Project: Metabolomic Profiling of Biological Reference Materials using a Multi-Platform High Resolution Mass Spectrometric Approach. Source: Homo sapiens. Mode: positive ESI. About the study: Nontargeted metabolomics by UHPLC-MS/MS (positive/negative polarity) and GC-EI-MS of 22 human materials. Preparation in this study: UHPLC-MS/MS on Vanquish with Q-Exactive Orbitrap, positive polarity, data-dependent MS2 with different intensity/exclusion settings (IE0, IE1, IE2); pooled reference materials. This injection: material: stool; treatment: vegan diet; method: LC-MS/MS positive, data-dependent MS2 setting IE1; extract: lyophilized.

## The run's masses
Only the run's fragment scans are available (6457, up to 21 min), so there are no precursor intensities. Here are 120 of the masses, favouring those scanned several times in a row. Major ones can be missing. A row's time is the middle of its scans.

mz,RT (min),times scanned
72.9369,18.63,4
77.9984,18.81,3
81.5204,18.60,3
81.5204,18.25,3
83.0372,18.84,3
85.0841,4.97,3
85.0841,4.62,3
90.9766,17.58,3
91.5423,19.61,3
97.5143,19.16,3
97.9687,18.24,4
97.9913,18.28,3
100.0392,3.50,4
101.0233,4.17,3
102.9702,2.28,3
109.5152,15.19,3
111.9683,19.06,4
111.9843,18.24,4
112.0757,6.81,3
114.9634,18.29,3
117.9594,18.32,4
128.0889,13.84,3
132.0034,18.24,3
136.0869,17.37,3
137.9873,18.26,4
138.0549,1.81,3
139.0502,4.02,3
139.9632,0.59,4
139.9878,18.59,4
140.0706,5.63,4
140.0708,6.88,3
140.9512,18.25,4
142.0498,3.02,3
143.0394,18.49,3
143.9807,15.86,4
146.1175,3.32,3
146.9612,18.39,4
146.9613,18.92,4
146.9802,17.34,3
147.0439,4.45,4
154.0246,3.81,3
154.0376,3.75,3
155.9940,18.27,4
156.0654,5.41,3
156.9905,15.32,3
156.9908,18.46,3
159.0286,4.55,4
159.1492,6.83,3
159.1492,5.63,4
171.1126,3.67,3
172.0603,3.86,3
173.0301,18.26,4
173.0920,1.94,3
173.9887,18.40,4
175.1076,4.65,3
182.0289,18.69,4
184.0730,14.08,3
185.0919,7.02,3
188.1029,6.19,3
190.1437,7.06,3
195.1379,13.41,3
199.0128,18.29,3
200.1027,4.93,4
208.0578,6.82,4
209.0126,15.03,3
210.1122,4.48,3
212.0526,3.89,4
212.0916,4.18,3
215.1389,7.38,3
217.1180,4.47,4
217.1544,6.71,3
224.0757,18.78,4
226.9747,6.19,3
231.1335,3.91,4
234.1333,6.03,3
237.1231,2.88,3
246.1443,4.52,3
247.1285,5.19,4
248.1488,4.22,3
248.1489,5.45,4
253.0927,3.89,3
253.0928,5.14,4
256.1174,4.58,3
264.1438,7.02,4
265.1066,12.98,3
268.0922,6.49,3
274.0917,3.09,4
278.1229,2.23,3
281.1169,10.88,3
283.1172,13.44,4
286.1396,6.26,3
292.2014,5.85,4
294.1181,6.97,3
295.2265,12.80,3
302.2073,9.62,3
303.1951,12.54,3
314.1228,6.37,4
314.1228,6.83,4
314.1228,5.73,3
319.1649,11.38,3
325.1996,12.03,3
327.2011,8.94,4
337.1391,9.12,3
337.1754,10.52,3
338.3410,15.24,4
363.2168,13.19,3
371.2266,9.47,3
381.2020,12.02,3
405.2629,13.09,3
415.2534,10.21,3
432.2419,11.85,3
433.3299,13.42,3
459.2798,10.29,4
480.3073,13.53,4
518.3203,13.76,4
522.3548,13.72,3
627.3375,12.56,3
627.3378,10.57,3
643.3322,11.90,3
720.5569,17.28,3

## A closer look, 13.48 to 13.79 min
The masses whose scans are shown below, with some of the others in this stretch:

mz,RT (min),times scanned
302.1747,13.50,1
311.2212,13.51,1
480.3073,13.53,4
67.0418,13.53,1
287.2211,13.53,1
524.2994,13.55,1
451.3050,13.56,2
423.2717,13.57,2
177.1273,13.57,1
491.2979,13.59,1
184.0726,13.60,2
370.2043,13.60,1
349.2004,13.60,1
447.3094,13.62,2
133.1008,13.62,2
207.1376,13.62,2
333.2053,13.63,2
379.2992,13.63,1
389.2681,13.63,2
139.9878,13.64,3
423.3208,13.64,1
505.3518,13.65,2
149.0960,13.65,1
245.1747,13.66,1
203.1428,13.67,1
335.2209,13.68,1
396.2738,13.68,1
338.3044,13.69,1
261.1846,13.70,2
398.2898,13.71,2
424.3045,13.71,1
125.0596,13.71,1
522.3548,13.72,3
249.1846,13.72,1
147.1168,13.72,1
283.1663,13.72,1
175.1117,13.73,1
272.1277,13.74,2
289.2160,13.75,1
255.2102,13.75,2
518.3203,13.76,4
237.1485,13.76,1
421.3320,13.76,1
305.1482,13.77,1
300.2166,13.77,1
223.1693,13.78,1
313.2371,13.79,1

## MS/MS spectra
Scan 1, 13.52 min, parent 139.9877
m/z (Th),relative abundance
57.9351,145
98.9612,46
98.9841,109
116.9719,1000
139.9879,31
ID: Reads as inorganic or metal-containing ion. Estimated probability 0.80.

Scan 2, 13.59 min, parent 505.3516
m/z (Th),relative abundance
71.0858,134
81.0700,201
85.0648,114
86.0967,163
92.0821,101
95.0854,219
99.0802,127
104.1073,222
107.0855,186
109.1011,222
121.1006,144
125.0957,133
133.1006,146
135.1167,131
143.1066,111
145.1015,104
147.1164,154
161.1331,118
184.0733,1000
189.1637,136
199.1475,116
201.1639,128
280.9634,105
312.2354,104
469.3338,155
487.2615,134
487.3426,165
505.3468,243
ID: Level 4: C30H49O6+.
Fragment ions:
- 71.0858 C5H11+
- 81.0700 C6H9+
- 85.0648 C5H9O+
- 95.0854 C7H11+
- 99.0802 C6H11O+
- 107.0855 C8H11+
- 109.1011 C8H13+
- 121.1006 C9H13+
- 125.0957 C8H13O+
- 133.1006 C10H13+
- 135.1167 C10H15+
- 143.1066 C8H15O2+
- 145.1015 C11H13+
- 147.1164 C11H15+
- 161.1331 C12H17+
- 189.1637 C14H21+
- 199.1475 C15H19+
- 201.1639 C15H21+
- 487.3426 C30H47O5+ (H2O lost)
- 505.3468 C30H49O6+ (precursor)

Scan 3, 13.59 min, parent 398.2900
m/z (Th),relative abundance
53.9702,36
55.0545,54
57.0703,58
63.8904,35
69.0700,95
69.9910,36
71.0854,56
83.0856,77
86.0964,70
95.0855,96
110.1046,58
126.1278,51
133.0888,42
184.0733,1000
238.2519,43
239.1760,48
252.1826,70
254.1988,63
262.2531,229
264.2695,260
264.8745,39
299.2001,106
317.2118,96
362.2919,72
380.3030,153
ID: By mass alone: 126.1278 C8H16N+, 95.0855 C7H11+, 86.0964 C5H12N+, 83.0856 C6H11+, 71.0854 C5H11+, 69.0700 C5H9+, 57.0703 C4H9+, 55.0545 C4H7+. Formula: undetermined. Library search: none.

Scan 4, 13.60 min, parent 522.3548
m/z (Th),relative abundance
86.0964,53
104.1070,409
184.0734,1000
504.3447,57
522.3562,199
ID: LPC 18:1, C26H52NO7P, [M+H]+; lysophosphatidylcholine by its class-specific fragments.
Fragment ions:
- 86.0964 C5H12N+
- 104.1070 C5H14NO+
- 184.0734 C5H15NO4P+
- 504.3447 C26H51NO6P+ (H2O lost)
- 522.3562 C26H53NO7P+ (precursor)

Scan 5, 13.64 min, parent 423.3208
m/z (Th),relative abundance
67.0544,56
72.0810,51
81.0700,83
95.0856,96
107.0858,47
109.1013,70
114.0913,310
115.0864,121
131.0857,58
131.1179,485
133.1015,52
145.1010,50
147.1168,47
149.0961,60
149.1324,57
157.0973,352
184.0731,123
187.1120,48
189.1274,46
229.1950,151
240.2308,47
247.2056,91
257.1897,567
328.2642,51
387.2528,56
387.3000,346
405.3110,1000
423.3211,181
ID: C24H43N2O4+; most likely C24H42N2O4 as [M+H]+. No structure assigned. Estimated probability 0.86.
Fragment ions:
- 67.0544 C5H7+
- 72.0810 C4H10N+
- 81.0700 C6H9+
- 95.0856 C7H11+
- 107.0858 C8H11+
- 109.1013 C8H13+
- 114.0913 C6H12NO+
- 115.0864 C5H11N2O+
- 131.0857 C10H11+
- 131.1179 C6H15N2O+
- 133.1015 C10H13+
- 145.1010 C11H13+
- 147.1168 C11H15+
- 149.0961 C10H13O+
- 149.1324 C11H17+
- 157.0973 C7H13N2O2+
- 187.1120 C13H15O+
- 189.1274 C13H17O+
- 229.1950 C17H25+
- 247.2056 C17H27O+
- 328.2642 C22H34NO+
- 387.3000 C24H39N2O2+ (2 H2O lost)
- 405.3110 C24H41N2O3+ (H2O lost)
- 423.3211 C24H43N2O4+ (precursor)

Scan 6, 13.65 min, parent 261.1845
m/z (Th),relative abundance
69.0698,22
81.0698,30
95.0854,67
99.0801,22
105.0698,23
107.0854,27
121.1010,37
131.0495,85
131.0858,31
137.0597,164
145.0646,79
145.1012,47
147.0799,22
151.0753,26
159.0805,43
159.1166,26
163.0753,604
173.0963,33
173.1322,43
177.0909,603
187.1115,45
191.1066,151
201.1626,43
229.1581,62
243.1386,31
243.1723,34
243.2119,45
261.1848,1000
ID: Tentatively Paradol, CCCCCCCC(=O)CCc1ccc(O)c(OC)c1 (C17H26O3, [M+H-H2O]+). Estimated probability 0.62. Likely class: Phenols.
Structure candidates for C17H26O3 [M+H-H2O]+, most likely first:
- Paradol, CCCCCCCC(=O)CCc1ccc(O)c(OC)c1 (0.62)
- not listed (0.38)
Fragment ions:
- 81.0698 C6H9+
- 95.0854 C7H11+
- 107.0854 C8H11+
- 121.1010 C9H13+
- 131.0495 C9H7O+
- 131.0858 C10H11+
- 137.0597 C8H9O2+
- 145.0646 C10H9O+
- 145.1012 C11H13+
- 151.0753 C9H11O2+
- 159.0805 C11H11O+
- 159.1166 C12H15+
- 163.0753 C10H11O2+ (C7H14 lost)
- 173.0963 C12H13O+ (C5H12O lost)
- 173.1322 C13H17+ (C4H8O2 lost)
- 177.0909 C11H13O2+ (C6H12 lost)
- 187.1115 C13H15O+ (C4H10O lost)
- 191.1066 C12H15O2+ (C5H10 lost)
- 229.1581 C16H21O+ (CH4O lost)
- 261.1848 C17H25O2+ (precursor)

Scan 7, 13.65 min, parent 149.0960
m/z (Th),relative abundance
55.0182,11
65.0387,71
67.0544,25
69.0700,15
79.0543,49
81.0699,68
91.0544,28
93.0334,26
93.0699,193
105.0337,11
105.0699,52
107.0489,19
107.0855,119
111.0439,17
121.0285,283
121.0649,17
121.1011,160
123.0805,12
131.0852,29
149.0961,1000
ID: Ion formula C10H13O+; adduct and structure open. Estimated probability 1.00.
Fragment ions:
- 65.0387 C5H5+ (C5H8O lost)
- 67.0544 C5H7+ (C5H6O lost)
- 69.0700 C5H9+ (C5H4O lost)
- 79.0543 C6H7+ (C4H6O lost)
- 81.0699 C6H9+ (C4H4O lost)
- 91.0544 C7H7+ (C3H6O lost)
- 93.0334 C6H5O+ (C4H8 lost)
- 93.0699 C7H9+ (C3H4O lost)
- 105.0699 C8H9+ (C2H4O lost)
- 107.0489 C7H7O+ (C3H6 lost)
- 107.0855 C8H11+ (C2H2O lost)
- 121.0649 C8H9O+ (C2H4 lost)
- 121.1011 C9H13+ (CO lost)
- 123.0805 C8H11O+ (C2H2 lost)
- 131.0852 C10H11+ (H2O lost)
- 149.0961 C10H13O+ (precursor)

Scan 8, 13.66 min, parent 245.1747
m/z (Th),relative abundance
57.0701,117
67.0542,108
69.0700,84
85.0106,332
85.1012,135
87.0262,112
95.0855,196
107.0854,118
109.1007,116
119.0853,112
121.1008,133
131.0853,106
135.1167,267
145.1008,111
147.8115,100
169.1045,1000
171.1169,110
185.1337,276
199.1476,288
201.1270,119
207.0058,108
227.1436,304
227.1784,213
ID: Best ion formula, uncertain: C13H25O4+. The call may need more than this one scan.

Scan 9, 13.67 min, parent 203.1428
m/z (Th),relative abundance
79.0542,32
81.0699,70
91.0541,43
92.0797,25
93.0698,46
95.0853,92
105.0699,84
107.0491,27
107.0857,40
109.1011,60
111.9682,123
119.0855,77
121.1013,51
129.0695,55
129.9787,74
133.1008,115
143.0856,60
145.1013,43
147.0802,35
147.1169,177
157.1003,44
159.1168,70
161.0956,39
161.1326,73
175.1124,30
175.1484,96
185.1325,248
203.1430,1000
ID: Ion formula C14H19O+; adduct and structure open. Estimated probability 1.00.
Fragment ions:
- 79.0542 C6H7+
- 81.0699 C6H9+
- 91.0541 C7H7+
- 93.0698 C7H9+
- 95.0853 C7H11+
- 105.0699 C8H9+ (C6H10O lost)
- 107.0491 C7H7O+ (C7H12 lost)
- 107.0857 C8H11+ (C6H8O lost)
- 109.1011 C8H13+ (C6H6O lost)
- 119.0855 C9H11+ (C5H8O lost)
- 121.1013 C9H13+ (C5H6O lost)
- 129.0695 C10H9+ (C4H10O lost)
- 133.1008 C10H13+ (C4H6O lost)
- 143.0856 C11H11+ (C3H8O lost)
- 145.1013 C11H13+ (C3H6O lost)
- 147.0802 C10H11O+ (C4H8 lost)
- 147.1169 C11H15+ (C3H4O lost)
- 157.1003 C12H13+ (C2H6O lost)
- 159.1168 C12H15+ (C2H4O lost)
- 161.0956 C11H13O+ (C3H6 lost)
- 161.1326 C12H17+ (C2H2O lost)
- 175.1124 C12H15O+ (C2H4 lost)
- 175.1484 C13H19+ (CO lost)
- 185.1325 C14H17+ (H2O lost)
- 203.1430 C14H19O+ (precursor)

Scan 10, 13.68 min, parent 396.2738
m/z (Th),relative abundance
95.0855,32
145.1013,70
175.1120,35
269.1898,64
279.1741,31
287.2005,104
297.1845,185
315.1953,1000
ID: Ion formula C22H38NO5+; adduct and structure open. Estimated probability 0.98.
Fragment ions:
- 145.1013 C11H13+
- 269.1898 C19H25O+
- 287.2005 C19H27O2+
- 297.1845 C20H25O2+
- 315.1953 C20H27O3+

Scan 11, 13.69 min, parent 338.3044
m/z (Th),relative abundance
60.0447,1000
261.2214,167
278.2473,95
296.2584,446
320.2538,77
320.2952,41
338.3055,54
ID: Best ion formula, uncertain: C21H40NO2+. Estimated probability 0.68.
Fragment ions:
- 60.0447 C2H6NO+
- 261.2214 C18H29O+
- 278.2473 C18H32NO+ (C3H8O lost)
- 296.2584 C18H34NO2+ (C3H6 lost)
- 320.2952 C21H38NO+ (H2O lost)
- 338.3055 C21H40NO2+ (precursor)

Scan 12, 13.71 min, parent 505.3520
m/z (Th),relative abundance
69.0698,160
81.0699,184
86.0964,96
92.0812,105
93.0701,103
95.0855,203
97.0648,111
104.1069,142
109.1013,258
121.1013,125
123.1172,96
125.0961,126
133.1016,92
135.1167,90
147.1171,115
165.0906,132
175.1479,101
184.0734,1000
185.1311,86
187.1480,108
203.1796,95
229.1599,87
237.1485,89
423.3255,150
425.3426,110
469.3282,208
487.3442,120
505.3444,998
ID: By mass alone: 147.1171 C11H15+, 135.1167 C10H15+, 133.1016 C10H13+, 125.0961 C8H13O+, 123.1172 C9H15+, 121.1013 C9H13+, 109.1013 C8H13+, 104.1069 C5H14NO+, 97.0648 C6H9O+, 95.0855 C7H11+, 93.0701 C7H9+, 86.0964 C5H12N+, 81.0699 C6H9+, 69.0698 C5H9+. Formula: undetermined. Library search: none.

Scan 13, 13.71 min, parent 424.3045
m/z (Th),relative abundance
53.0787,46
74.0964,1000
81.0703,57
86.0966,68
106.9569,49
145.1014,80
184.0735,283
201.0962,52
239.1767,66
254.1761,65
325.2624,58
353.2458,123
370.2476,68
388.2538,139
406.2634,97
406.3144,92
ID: By mass alone: 145.1014 C11H13+, 86.0966 C5H12N+, 81.0703 C6H9+, 74.0964 C4H12N+. Formula: undetermined. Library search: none.

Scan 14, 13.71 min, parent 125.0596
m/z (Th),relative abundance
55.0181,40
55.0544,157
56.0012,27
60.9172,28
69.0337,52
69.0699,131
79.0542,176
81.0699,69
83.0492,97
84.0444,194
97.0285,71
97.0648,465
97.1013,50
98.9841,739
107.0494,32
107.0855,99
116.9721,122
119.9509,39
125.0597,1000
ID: Ion formula C7H9O2+; adduct and structure open.

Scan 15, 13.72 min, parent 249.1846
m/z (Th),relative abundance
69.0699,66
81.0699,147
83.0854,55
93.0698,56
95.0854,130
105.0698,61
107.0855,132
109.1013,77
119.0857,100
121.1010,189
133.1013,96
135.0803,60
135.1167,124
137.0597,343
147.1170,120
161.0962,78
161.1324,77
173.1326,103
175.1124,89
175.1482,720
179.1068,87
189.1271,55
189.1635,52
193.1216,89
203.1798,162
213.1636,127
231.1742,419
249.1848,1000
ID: Ion formula C16H25O2+; adduct and structure open. Estimated probability 1.00.
Fragment ions:
- 69.0699 C5H9+
- 81.0699 C6H9+
- 83.0854 C6H11+
- 93.0698 C7H9+
- 95.0854 C7H11+
- 105.0698 C8H9+
- 107.0855 C8H11+
- 109.1013 C8H13+
- 119.0857 C9H11+
- 121.1010 C9H13+
- 133.1013 C10H13+
- 135.0803 C9H11O+
- 135.1167 C10H15+
- 137.0597 C8H9O2+
- 147.1170 C11H15+
- 161.0962 C11H13O+ (C5H12O lost)
- 161.1324 C12H17+ (C4H8O2 lost)
- 173.1326 C13H17+ (C3H8O2 lost)
- 175.1124 C12H15O+ (C4H10O lost)
- 175.1482 C13H19+ (C3H6O2 lost)
- 179.1068 C11H15O2+ (C5H10 lost)
- 189.1271 C13H17O+ (C3H8O lost)
- 189.1635 C14H21+ (C2H4O2 lost)
- 193.1216 C12H17O2+ (C4H8 lost)
- 203.1798 C15H23+ (CH2O2 lost)
- 213.1636 C16H21+ (2 H2O lost)
- 231.1742 C16H23O+ (H2O lost)
- 249.1848 C16H25O2+ (precursor)

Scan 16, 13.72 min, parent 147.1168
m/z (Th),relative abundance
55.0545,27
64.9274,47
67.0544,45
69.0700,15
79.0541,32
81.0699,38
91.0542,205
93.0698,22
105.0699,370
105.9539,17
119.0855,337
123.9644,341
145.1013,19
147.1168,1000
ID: Ion formula C11H15+; adduct and structure open. Estimated probability 1.00.
Fragment ions:
- 55.0545 C4H7+ (C7H8 lost)
- 67.0544 C5H7+ (C6H8 lost)
- 69.0700 C5H9+ (C6H6 lost)
- 79.0541 C6H7+ (C5H8 lost)
- 81.0699 C6H9+ (C5H6 lost)
- 91.0542 C7H7+ (C4H8 lost)
- 93.0698 C7H9+ (C4H6 lost)
- 105.0699 C8H9+ (C3H6 lost)
- 119.0855 C9H11+ (C2H4 lost)
- 147.1168 C11H15+ (precursor)

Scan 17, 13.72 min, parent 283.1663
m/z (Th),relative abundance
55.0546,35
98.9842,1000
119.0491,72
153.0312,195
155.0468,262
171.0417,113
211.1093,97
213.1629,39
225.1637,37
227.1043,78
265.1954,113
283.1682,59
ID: Best ion formula, uncertain: C12H28O5P+. Another ion of the same compound would help confirm this. Estimated probability 0.69.
Fragment ions:
- 98.9842 H4O4P+
- 119.0491 C8H7O+
- 153.0312 C4H10O4P+
- 155.0468 C4H12O4P+
- 171.0417 C4H12O5P+
- 211.1093 C8H20O4P+ (C4H8O lost)
- 227.1043 C8H20O5P+ (C4H8 lost)
- 283.1682 C12H28O5P+ (precursor)

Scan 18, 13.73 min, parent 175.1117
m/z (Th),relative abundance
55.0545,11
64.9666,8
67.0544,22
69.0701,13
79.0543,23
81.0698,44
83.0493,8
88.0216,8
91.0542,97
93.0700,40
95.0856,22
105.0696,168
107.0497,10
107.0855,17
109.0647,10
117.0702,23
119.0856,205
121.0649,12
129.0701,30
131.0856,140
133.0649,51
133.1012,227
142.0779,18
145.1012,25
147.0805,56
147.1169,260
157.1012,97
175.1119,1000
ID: Ion formula C12H15O+; adduct and structure open. Estimated probability 1.00.
Fragment ions:
- 55.0545 C4H7+
- 67.0544 C5H7+
- 69.0701 C5H9+
- 79.0543 C6H7+ (C6H8O lost)
- 81.0698 C6H9+ (C6H6O lost)
- 91.0542 C7H7+ (C5H8O lost)
- 93.0700 C7H9+ (C5H6O lost)
- 95.0856 C7H11+ (C5H4O lost)
- 105.0696 C8H9+ (C4H6O lost)
- 107.0497 C7H7O+ (C5H8 lost)
- 107.0855 C8H11+ (C4H4O lost)
- 117.0702 C9H9+ (C3H6O lost)
- 119.0856 C9H11+ (C3H4O lost)
- 121.0649 C8H9O+ (C4H6 lost)
- 129.0701 C10H9+ (C2H6O lost)
- 131.0856 C10H11+ (C2H4O lost)
- 133.0649 C9H9O+ (C3H6 lost)
- 133.1012 C10H13+ (C2H2O lost)
- 145.1012 C11H13+ (CH2O lost)
- 147.0805 C10H11O+ (C2H4 lost)
- 147.1169 C11H15+ (CO lost)
- 157.1012 C12H13+ (H2O lost)
- 175.1119 C12H15O+ (precursor)

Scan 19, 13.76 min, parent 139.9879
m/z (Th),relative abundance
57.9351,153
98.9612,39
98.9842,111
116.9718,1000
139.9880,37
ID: Reads as inorganic or metal-containing ion. Estimated probability 0.80.

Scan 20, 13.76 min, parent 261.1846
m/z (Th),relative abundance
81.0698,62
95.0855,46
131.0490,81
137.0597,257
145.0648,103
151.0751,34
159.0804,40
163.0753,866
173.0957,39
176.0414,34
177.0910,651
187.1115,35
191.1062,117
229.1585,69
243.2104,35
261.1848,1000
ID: Tentatively Paradol, CCCCCCCC(=O)CCc1ccc(O)c(OC)c1 (C17H26O3, [M+H-H2O]+). Estimated probability 0.63. Likely class: Phenols.
Structure candidates for C17H26O3 [M+H-H2O]+, most likely first:
- Paradol, CCCCCCCC(=O)CCc1ccc(O)c(OC)c1 (0.63)
- not listed (0.37)
Fragment ions:
- 81.0698 C6H9+
- 95.0855 C7H11+
- 131.0490 C9H7O+
- 137.0597 C8H9O2+
- 145.0648 C10H9O+
- 159.0804 C11H11O+
- 163.0753 C10H11O2+ (C7H14 lost)
- 173.0957 C12H13O+ (C5H12O lost)
- 177.0910 C11H13O2+ (C6H12 lost)
- 187.1115 C13H15O+ (C4H10O lost)
- 191.1062 C12H15O2+ (C5H10 lost)
- 229.1585 C16H21O+ (CH4O lost)
- 261.1848 C17H25O2+ (precursor)

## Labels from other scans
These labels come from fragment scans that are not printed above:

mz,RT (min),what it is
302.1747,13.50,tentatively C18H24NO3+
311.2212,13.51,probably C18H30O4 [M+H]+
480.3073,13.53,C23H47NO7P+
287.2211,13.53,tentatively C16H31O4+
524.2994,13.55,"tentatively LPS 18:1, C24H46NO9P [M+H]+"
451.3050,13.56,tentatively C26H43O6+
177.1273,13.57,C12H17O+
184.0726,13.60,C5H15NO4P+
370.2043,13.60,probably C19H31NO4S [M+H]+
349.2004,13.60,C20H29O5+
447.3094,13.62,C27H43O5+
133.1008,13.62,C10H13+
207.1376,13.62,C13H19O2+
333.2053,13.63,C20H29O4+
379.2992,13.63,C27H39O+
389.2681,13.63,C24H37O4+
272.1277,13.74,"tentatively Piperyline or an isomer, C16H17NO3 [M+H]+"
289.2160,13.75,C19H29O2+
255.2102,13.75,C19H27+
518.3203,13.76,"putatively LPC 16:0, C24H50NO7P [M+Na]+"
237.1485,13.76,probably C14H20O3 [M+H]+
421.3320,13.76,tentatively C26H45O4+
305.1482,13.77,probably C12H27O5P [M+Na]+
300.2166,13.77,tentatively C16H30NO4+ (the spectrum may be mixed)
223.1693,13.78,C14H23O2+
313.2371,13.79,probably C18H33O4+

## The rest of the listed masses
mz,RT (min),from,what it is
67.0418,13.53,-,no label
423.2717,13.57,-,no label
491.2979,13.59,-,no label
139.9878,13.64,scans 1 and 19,probably an inorganic or metal-containing ion
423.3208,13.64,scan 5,probably C24H42N2O4 [M+H]+
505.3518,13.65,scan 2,C30H49O6+
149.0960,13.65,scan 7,C10H13O+
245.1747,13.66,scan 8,tentatively C13H25O4+
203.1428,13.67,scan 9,C14H19O+
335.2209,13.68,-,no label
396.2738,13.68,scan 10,C22H38NO5+
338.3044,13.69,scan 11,tentatively C21H40NO2+
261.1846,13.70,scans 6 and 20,"tentatively Paradol, C17H26O3 [M+H-H2O]+"
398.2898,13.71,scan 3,no label
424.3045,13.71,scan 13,no label
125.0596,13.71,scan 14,probably C7H9O2+
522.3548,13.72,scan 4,"LPC 18:1, C26H52NO7P [M+H]+"
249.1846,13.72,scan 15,C16H25O2+
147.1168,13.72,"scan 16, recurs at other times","C11H15+ (perhaps background, or a peak's tail)"
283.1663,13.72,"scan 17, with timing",probably [M+H]+ of the molecule that gives 305.1482 (C12H27O5P)
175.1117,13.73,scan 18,C12H15O+

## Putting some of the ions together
- At 13.77 min, 2 masses probably come from one molecule, C12H27O5P: 305.1482 [M+Na]+ and 283.1663 [M+H]+.